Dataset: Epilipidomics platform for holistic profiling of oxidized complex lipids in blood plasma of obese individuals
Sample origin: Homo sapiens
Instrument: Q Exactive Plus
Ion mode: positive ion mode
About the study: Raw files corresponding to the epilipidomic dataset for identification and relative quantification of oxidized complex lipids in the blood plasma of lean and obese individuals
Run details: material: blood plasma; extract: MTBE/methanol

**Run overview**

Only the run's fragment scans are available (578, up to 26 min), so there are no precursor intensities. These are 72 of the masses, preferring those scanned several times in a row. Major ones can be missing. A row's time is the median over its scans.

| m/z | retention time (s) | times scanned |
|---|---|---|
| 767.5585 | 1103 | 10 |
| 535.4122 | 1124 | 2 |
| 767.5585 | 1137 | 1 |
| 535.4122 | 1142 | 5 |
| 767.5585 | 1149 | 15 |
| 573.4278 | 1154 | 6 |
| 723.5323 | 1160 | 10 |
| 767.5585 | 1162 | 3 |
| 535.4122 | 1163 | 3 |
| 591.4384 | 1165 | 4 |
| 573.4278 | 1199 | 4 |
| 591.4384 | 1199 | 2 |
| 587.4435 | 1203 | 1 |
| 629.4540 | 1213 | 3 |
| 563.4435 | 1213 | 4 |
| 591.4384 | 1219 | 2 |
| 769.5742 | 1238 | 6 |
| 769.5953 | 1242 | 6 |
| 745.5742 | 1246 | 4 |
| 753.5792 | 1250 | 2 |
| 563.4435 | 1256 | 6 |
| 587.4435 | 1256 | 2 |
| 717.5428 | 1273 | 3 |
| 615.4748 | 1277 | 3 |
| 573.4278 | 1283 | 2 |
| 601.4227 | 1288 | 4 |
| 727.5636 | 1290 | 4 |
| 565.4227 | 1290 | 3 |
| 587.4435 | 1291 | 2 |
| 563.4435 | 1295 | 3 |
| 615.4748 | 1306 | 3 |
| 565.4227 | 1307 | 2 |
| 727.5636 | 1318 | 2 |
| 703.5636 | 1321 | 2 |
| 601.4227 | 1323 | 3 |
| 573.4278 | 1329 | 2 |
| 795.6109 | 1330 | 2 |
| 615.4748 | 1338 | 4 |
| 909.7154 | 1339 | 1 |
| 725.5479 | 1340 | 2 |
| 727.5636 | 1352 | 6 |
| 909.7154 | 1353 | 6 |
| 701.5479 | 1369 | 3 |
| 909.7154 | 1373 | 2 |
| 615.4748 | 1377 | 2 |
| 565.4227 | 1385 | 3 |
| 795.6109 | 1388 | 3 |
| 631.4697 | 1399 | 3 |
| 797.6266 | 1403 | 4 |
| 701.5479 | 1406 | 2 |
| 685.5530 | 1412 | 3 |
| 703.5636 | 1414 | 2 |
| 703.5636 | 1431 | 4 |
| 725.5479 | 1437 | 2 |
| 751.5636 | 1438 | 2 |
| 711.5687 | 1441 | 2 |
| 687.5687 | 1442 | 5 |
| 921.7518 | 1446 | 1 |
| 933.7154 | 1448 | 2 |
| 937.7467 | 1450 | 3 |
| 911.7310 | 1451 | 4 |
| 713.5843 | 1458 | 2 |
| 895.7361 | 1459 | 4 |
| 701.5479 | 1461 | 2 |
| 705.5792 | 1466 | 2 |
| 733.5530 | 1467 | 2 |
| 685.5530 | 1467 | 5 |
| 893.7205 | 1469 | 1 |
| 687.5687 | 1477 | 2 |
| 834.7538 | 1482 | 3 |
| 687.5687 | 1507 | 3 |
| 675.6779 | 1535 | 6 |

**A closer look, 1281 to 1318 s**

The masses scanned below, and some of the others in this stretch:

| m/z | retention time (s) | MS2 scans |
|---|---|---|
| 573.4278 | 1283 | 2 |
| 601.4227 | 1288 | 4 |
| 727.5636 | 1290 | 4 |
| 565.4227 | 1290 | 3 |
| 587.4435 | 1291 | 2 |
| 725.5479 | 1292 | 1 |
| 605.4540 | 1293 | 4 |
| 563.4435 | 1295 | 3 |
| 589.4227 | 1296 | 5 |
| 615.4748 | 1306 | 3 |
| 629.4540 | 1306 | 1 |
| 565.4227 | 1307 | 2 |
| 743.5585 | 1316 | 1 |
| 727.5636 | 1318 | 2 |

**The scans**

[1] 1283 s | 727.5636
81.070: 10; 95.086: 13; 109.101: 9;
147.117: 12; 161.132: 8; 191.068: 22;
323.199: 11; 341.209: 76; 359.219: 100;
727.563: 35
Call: Tentative composition C47H76NaO4+.

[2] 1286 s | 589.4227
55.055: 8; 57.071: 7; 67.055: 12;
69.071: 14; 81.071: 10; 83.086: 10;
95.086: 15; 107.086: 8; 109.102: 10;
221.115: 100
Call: Tentative composition C32H62O7P+. This scan alone may not settle the call. Much of the strong signal is not assigned to this ion.

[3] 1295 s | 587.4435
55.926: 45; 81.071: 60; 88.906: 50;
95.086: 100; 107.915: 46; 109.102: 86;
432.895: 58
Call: Tentatively the lipid PA O-30:1 (C33H65O7P, [M+H-H2O]+). (p = 0.55).
Fragment ions: 81.071 C6H9+; 95.086 C7H11+; 109.102 C8H13+

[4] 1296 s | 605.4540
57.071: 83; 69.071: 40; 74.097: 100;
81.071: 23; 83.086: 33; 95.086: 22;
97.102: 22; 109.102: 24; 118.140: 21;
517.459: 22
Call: Tentative composition C33H66O7P+. Another ion of the same compound would help confirm this. (p = 0.52).
Fragment ions: 57.071 C4H9+; 69.071 C5H9+; 81.071 C6H9+; 83.086 C6H11+; 95.086 C7H11+; 97.102 C7H13+; 109.102 C8H13+

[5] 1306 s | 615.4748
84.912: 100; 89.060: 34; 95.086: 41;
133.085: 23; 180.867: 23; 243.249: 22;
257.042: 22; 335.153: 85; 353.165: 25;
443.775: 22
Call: Fragments with one fitting formula: 95.086 C7H11+, 89.060 C4H9O2+. Formula: undetermined. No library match.

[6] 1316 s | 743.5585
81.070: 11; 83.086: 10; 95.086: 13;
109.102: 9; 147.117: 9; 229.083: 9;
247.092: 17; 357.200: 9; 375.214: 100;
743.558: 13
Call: Fragments with one fitting formula: 109.102 C8H13+, 95.086 C7H11+, 83.086 C6H11+, 81.070 C6H9+. Formula: undetermined. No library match.

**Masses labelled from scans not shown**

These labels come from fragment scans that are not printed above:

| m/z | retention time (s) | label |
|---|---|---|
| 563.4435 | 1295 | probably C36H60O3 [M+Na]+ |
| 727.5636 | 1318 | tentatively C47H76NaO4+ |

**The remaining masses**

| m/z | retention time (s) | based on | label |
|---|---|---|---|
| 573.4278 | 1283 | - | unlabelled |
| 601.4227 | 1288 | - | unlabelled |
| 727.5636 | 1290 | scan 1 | tentatively C47H76NaO4+ |
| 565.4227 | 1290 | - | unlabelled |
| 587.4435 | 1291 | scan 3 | tentatively PA O-30:1, C33H65O7P [M+H-H2O]+ |
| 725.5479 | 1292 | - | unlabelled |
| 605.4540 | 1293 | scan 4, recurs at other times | tentatively C33H66O7P+ (perhaps background, or a peak's tail) |
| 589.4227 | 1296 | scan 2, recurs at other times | tentatively C32H62O7P+ (the spectrum may be mixed) (perhaps background, or a peak's tail) |
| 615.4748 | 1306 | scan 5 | unlabelled |
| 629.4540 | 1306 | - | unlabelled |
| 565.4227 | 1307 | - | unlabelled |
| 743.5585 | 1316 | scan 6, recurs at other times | unlabelled (perhaps background, or a peak's tail) |